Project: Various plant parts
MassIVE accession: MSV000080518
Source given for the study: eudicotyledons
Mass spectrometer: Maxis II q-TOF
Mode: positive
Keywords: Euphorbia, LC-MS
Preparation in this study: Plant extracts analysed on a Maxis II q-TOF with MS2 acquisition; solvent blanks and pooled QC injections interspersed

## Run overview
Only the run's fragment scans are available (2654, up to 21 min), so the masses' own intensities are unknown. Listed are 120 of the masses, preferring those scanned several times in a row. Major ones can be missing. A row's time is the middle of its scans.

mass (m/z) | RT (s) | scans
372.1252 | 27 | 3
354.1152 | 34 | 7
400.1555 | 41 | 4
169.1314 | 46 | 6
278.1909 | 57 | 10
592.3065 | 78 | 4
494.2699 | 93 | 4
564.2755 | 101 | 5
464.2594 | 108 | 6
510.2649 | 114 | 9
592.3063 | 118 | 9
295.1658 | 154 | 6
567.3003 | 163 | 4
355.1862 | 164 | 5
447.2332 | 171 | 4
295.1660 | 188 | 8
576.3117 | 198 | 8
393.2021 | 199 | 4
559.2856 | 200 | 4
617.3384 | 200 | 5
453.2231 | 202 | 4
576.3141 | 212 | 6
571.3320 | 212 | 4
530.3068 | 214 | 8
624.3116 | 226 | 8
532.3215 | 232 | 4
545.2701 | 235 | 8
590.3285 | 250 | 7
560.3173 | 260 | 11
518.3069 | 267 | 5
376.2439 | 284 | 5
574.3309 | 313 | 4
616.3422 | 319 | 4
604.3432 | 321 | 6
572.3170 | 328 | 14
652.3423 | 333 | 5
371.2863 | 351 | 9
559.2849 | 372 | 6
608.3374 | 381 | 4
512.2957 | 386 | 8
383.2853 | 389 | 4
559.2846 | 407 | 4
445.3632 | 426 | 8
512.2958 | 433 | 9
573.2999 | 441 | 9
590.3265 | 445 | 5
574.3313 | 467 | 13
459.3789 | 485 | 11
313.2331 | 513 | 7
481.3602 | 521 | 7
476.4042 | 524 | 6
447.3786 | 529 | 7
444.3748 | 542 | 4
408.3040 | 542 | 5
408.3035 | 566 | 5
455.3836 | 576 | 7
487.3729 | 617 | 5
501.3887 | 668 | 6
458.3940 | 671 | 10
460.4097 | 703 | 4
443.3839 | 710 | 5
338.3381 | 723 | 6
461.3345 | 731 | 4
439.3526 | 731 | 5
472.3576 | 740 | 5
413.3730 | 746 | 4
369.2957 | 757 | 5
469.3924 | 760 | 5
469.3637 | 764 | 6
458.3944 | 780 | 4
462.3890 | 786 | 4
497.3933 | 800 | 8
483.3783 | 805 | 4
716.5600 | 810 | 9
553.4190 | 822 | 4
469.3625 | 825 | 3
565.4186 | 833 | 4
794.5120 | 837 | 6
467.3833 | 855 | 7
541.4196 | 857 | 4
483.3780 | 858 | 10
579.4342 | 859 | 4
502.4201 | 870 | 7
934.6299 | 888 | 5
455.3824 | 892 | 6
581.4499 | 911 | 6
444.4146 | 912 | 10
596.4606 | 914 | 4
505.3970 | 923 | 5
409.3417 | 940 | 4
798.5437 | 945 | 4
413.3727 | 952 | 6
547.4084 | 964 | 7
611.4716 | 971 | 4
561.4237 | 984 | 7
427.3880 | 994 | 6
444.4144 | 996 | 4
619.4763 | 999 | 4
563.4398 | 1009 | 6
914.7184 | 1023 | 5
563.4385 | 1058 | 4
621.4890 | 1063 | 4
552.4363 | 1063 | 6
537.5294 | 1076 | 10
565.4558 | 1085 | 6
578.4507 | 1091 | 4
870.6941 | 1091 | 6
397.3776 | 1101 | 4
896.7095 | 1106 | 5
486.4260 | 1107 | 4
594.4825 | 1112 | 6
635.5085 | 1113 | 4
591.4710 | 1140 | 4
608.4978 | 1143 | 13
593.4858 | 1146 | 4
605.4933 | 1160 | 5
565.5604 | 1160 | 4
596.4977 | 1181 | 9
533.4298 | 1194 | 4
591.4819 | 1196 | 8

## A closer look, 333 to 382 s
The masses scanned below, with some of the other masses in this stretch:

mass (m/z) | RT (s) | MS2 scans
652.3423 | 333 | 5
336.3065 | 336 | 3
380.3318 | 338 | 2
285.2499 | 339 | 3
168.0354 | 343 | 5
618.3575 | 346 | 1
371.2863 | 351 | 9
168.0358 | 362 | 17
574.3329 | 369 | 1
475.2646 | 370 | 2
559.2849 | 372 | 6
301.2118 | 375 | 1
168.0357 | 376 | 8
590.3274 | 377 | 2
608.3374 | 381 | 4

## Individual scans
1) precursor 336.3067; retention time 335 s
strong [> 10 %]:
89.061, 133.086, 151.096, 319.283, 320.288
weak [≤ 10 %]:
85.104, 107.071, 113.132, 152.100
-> [M+NH4]+ of C18H38O4; a weak lead is Triethylene Glycol Monododecyl Ether, CCCCCCCCCCCCOCCOCCOCCO or something close to it. This scan alone may not settle the call. Estimated probability 0.69.
Peak formulas, by exact mass: m/z 319.283 C18H39O4+ loss of NH3; m/z 151.096 C6H15O4+ loss of C12H27N; m/z 113.132 C8H17+; m/z 107.071 C4H11O3+

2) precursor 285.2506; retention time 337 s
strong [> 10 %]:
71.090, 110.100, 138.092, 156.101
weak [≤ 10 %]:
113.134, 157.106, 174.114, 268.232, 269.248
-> Ion C16H33N2O2+, likely [M+NH4]+ of C16H29NO2; structure open. This scan alone may not settle the call. Estimated probability 0.87.
Chance of each structure for C16H29NO2 [M+NH4]+: CCCCCCCCOC(=O)CCCCCCC#N (in silico): 12%; CCCCC(CC)COC(=O)CCCCCCC#N (in silico): 5%; not listed: 83%
Peak formulas, by exact mass: m/z 156.101 C8H14NO2+ loss of C8H19N; m/z 138.092 C8H12NO+; m/z 113.134 C8H17+ loss of C8H16N2O2

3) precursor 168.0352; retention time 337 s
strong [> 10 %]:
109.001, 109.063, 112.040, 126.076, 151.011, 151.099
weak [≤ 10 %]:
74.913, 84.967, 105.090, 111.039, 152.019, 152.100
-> Unassigned.

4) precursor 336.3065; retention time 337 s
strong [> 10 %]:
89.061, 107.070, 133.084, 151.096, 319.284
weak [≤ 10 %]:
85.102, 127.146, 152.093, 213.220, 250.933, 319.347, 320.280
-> [M+NH4]+ of C18H38O4; a weak lead is Triethylene Glycol Monododecyl Ether, CCCCCCCCCCCCOCCOCCOCCO or something close to it. Estimated probability 0.69.
Peak formulas, by exact mass: m/z 320.280 C17H38NO4+ loss of CH4; m/z 319.284 C18H39O4+ loss of NH3; m/z 152.093 C5H14NO4+ loss of C13H28; m/z 151.096 C6H15O4+ loss of C12H27N; m/z 127.146 C9H19+; m/z 107.070 C4H11O3+; m/z 85.102 C6H13+

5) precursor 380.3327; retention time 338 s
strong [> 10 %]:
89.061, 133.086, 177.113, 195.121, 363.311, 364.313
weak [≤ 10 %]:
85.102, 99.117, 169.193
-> [M+NH4]+ of C20H42O5; a weak lead is 3,6,9,12-Tetraoxatetracosan-1-ol, CCCCCCCCCCCCOCCOCCOCCOCCO or something close to it. Estimated probability 0.58.
Peak formulas, by exact mass: m/z 363.311 C20H43O5+ loss of NH3; m/z 195.121 C8H19O5+ loss of C12H27N; m/z 99.117 C7H15+; m/z 85.102 C6H13+

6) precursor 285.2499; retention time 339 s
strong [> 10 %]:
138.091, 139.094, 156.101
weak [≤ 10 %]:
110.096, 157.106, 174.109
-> Ion C16H33N2O2+, likely [M+NH4]+ of C16H29NO2; structure open. Estimated probability 0.94.
Chance of each structure for C16H29NO2 [M+NH4]+: CCCCCCCCOC(=O)CCCCCCC#N (in silico): 14%; CCCCC(CC)COC(=O)CCCCCCC#N (in silico): 5%; not listed: 81%
Peak formulas, by exact mass: m/z 156.101 C8H14NO2+ loss of C8H19N; m/z 138.091 C8H12NO+; m/z 110.096 C7H12N+ loss of C9H21NO2

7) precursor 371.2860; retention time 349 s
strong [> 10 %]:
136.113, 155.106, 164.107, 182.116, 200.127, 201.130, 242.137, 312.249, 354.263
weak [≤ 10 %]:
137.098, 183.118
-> Ion C20H39N2O4+, likely [M+NH4]+ of C20H35NO4; structure open. Estimated probability 0.98.
Peak formulas, by exact mass: m/z 354.263 C20H36NO4+ loss of NH3; m/z 312.249 C18H34NO3+ loss of C2H5NO; m/z 242.137 C12H20NO4+ loss of C8H19N; m/z 200.127 C10H18NO3+ loss of C10H21NO; m/z 182.116 C10H16NO2+ loss of C10H23NO2; m/z 164.107 C10H14NO+; m/z 155.106 C9H15O2+; m/z 137.098 C9H13O+; m/z 136.113 C9H14N+

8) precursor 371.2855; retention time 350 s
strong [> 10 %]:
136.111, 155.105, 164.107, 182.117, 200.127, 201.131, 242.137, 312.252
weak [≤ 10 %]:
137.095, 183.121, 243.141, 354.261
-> Ion C20H39N2O4+, likely [M+NH4]+ of C20H35NO4; structure open. Estimated probability 0.98. Likely class: Fatty Acyls.
Peak formulas, by exact mass: m/z 354.261 C20H36NO4+ loss of NH3; m/z 312.252 C18H34NO3+ loss of C2H5NO; m/z 242.137 C12H20NO4+ loss of C8H19N; m/z 200.127 C10H18NO3+ loss of C10H21NO; m/z 182.117 C10H16NO2+ loss of C10H23NO2; m/z 164.107 C10H14NO+; m/z 155.105 C9H15O2+; m/z 137.095 C9H13O+; m/z 136.111 C9H14N+

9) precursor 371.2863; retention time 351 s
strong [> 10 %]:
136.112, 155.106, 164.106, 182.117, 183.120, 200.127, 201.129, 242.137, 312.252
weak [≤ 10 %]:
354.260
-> Ion C20H39N2O4+, likely [M+NH4]+ of C20H35NO4; structure open. Estimated probability 0.98. Likely class: Fatty Acyls.
Peak formulas, by exact mass: m/z 354.260 C20H36NO4+ loss of NH3; m/z 312.252 C18H34NO3+ loss of C2H5NO; m/z 242.137 C12H20NO4+ loss of C8H19N; m/z 200.127 C10H18NO3+ loss of C10H21NO; m/z 182.117 C10H16NO2+ loss of C10H23NO2; m/z 164.106 C10H14NO+; m/z 155.106 C9H15O2+; m/z 136.112 C9H14N+

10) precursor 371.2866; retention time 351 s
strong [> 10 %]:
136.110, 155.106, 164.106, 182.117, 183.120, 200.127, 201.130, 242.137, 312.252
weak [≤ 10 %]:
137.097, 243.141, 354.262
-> Ion C20H39N2O4+, likely [M+NH4]+ of C20H35NO4; structure open. Estimated probability 0.98.
Peak formulas, by exact mass: m/z 354.262 C20H36NO4+ loss of NH3; m/z 312.252 C18H34NO3+ loss of C2H5NO; m/z 242.137 C12H20NO4+ loss of C8H19N; m/z 200.127 C10H18NO3+ loss of C10H21NO; m/z 182.117 C10H16NO2+ loss of C10H23NO2; m/z 164.106 C10H14NO+; m/z 155.106 C9H15O2+; m/z 137.097 C9H13O+; m/z 136.110 C9H14N+

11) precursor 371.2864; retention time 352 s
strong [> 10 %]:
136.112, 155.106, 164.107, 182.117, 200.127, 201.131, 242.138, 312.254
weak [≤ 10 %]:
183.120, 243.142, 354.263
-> Ion C20H39N2O4+, likely [M+NH4]+ of C20H35NO4; structure open. Estimated probability 0.98.
Peak formulas, by exact mass: m/z 354.263 C20H36NO4+ loss of NH3; m/z 312.254 C18H34NO3+ loss of C2H5NO; m/z 242.138 C12H20NO4+ loss of C8H19N; m/z 200.127 C10H18NO3+ loss of C10H21NO; m/z 182.117 C10H16NO2+ loss of C10H23NO2; m/z 164.107 C10H14NO+; m/z 155.106 C9H15O2+; m/z 136.112 C9H14N+

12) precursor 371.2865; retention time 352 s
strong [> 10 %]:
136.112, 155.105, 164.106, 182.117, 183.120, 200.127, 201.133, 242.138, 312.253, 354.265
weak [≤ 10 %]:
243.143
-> Ion C20H39N2O4+, likely [M+NH4]+ of C20H35NO4; structure open. Estimated probability 0.97.
Peak formulas, by exact mass: m/z 354.265 C20H36NO4+ loss of NH3; m/z 312.253 C18H34NO3+ loss of C2H5NO; m/z 242.138 C12H20NO4+ loss of C8H19N; m/z 200.127 C10H18NO3+ loss of C10H21NO; m/z 182.117 C10H16NO2+ loss of C10H23NO2; m/z 164.106 C10H14NO+; m/z 155.105 C9H15O2+; m/z 136.112 C9H14N+

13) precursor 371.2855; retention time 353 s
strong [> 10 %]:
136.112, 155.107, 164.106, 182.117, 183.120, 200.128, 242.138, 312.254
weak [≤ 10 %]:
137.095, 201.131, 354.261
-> Ion C20H39N2O4+, likely [M+NH4]+ of C20H35NO4; structure open. Estimated probability 0.98.
Peak formulas, by exact mass: m/z 354.261 C20H36NO4+ loss of NH3; m/z 312.254 C18H34NO3+ loss of C2H5NO; m/z 242.138 C12H20NO4+ loss of C8H19N; m/z 200.128 C10H18NO3+ loss of C10H21NO; m/z 182.117 C10H16NO2+ loss of C10H23NO2; m/z 164.106 C10H14NO+; m/z 155.107 C9H15O2+; m/z 137.095 C9H13O+; m/z 136.112 C9H14N+

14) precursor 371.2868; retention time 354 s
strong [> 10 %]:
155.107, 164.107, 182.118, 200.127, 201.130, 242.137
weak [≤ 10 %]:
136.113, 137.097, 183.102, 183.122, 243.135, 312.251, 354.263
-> Composition C20H39N2O4+; not identified further. Estimated probability 1.00.
Peak formulas, by exact mass: m/z 354.263 C20H36NO4+ loss of NH3; m/z 312.251 C18H34NO3+ loss of C2H5NO; m/z 243.135 C11H19N2O4+ loss of C9H20; m/z 242.137 C12H20NO4+ loss of C8H19N; m/z 200.127 C10H18NO3+ loss of C10H21NO; m/z 183.102 C10H15O3+ loss of C10H24N2O; m/z 182.118 C10H16NO2+ loss of C10H23NO2; m/z 164.107 C10H14NO+; m/z 155.107 C9H15O2+; m/z 137.097 C9H13O+; m/z 136.113 C9H14N+

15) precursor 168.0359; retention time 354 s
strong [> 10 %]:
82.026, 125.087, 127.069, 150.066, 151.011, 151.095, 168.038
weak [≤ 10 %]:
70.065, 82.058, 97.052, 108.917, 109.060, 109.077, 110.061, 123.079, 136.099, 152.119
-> No annotation.

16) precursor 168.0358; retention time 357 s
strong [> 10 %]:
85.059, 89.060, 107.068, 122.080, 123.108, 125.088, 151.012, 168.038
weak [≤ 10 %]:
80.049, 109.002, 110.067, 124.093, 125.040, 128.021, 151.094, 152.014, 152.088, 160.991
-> Unknown.

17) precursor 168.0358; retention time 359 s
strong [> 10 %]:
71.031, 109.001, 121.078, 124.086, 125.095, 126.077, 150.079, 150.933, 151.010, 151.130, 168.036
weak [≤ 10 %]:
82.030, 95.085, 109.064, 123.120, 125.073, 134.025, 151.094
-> Mass differences fit NH3 to 151.010.

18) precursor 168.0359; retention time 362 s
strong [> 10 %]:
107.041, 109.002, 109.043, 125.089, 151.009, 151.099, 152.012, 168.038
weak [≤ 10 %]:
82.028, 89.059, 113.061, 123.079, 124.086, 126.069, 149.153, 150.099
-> Mass differences fit NH3 to 151.009.

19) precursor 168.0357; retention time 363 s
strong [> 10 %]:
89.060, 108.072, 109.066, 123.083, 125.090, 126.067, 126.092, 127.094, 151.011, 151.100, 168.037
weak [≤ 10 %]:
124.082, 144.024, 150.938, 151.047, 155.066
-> No confident match or formula.

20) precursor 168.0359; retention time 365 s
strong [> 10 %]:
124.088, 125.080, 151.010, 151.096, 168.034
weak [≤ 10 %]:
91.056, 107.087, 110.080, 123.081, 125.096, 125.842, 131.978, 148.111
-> Mass differences fit NH3 to 151.010.

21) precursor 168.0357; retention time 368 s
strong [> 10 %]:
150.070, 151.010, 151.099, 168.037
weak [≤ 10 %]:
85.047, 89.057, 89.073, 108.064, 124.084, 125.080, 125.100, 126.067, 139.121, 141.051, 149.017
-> Mass differences fit NH3 to 151.010.

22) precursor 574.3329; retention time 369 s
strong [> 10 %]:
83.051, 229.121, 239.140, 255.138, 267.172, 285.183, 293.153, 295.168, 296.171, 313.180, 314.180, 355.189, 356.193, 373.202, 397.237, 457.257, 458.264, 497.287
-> By mass alone: 83.051 C5H7O+. Formula candidates: C30H49NNaO8+, score 0.10.

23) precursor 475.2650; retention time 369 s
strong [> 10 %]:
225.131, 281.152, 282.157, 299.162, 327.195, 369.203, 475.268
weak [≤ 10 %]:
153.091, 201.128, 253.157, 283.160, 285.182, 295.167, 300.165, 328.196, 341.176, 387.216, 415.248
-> Formula candidates: C22H39N2O9+, score 0.10.

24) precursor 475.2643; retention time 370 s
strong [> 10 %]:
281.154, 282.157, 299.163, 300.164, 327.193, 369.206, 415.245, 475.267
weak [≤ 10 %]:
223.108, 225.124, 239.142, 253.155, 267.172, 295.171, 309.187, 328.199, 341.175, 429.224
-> Mass differences fit C2H4O2 to 415.245. Formula candidates: C22H39N2O9+, score 0.15.

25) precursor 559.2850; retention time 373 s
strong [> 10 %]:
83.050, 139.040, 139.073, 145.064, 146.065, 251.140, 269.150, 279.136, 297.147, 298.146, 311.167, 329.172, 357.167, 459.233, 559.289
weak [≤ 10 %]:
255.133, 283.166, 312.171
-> Formula candidates: C24H48O12P+, score 0.24; C31H44O7P+, score 0.09.

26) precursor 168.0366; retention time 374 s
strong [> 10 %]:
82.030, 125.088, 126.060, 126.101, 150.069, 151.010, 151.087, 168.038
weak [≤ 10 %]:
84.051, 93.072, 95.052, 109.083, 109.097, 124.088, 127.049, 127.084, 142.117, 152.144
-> Mass differences fit NH3 to 151.010.

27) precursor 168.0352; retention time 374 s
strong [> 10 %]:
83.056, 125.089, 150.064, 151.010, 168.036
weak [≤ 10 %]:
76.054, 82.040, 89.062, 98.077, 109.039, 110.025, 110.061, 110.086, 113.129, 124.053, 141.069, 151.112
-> Best ion formula, uncertain: C5H6N5S+.

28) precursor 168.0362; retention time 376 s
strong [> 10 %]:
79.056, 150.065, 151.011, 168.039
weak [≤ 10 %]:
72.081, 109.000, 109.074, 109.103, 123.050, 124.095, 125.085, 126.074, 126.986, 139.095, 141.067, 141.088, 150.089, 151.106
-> Unknown.

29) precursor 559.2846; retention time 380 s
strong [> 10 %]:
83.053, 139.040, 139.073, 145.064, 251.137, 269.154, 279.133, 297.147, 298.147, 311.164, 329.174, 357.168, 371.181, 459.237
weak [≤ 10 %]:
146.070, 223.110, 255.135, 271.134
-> Ion C31H43O9+, likely [M+H]+ of C31H42O9; structure open. This scan alone may not settle the call. Estimated probability 0.79.
Chance of each structure for C31H42O9 [M+H]+: CC=C(C)C(=O)OCC1(C)C2C3C=C(COC(C)=O)CC4(O)C(=O)C(C)=CC4C3(O)C(C)CC21OC(=O)C(C)C: 15%; CC=C(C)C(=O)OC12CC(C)C3(O)C(C=C(COC(C)=O)CC4(O)C(=O)C(C)=CC43)C1C2(C)COC(=O)C(C)C: 7%; not listed: 78%
Peak formulas, by exact mass: m/z 459.237 C26H35O7+ loss of C5H8O2; m/z 371.181 C22H27O5+ loss of C9H16O4; m/z 357.168 C21H25O5+; m/z 329.174 C20H25O4+; m/z 311.164 C20H23O3+; m/z 297.147 C19H21O3+; m/z 271.134 C17H19O3+; m/z 269.154 C18H21O2+; m/z 255.135 C17H19O2+; m/z 223.110 C16H15O+; m/z 145.064 C10H9O+; m/z 139.073 C8H11O2+; m/z 139.040 C7H7O3+

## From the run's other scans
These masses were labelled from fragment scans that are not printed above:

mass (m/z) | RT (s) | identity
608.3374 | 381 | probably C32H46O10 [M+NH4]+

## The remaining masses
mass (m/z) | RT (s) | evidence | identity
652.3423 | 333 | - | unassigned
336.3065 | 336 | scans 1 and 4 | tentatively Triethylene Glycol Monododecyl Ether or an isomer, C18H38O4 [M+NH4]+, usually a lab contaminant
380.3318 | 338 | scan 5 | tentatively 3,6,9,12-Tetraoxatetracosan-1-ol or an isomer, C20H42O5 [M+NH4]+, usually a lab contaminant
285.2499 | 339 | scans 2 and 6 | probably C16H29NO2 [M+NH4]+
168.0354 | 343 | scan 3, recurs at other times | unassigned (perhaps background, or a peak's tail)
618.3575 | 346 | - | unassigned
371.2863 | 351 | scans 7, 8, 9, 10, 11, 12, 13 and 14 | probably C20H35NO4 [M+NH4]+
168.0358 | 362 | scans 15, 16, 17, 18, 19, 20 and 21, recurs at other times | unassigned (perhaps background, or a peak's tail)
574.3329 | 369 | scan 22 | unassigned
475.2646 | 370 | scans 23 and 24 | unassigned
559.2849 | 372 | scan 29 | probably C31H42O9 [M+H]+
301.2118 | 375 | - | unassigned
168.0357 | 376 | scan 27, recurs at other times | tentatively C5H6N5S+ (perhaps background, or a peak's tail)
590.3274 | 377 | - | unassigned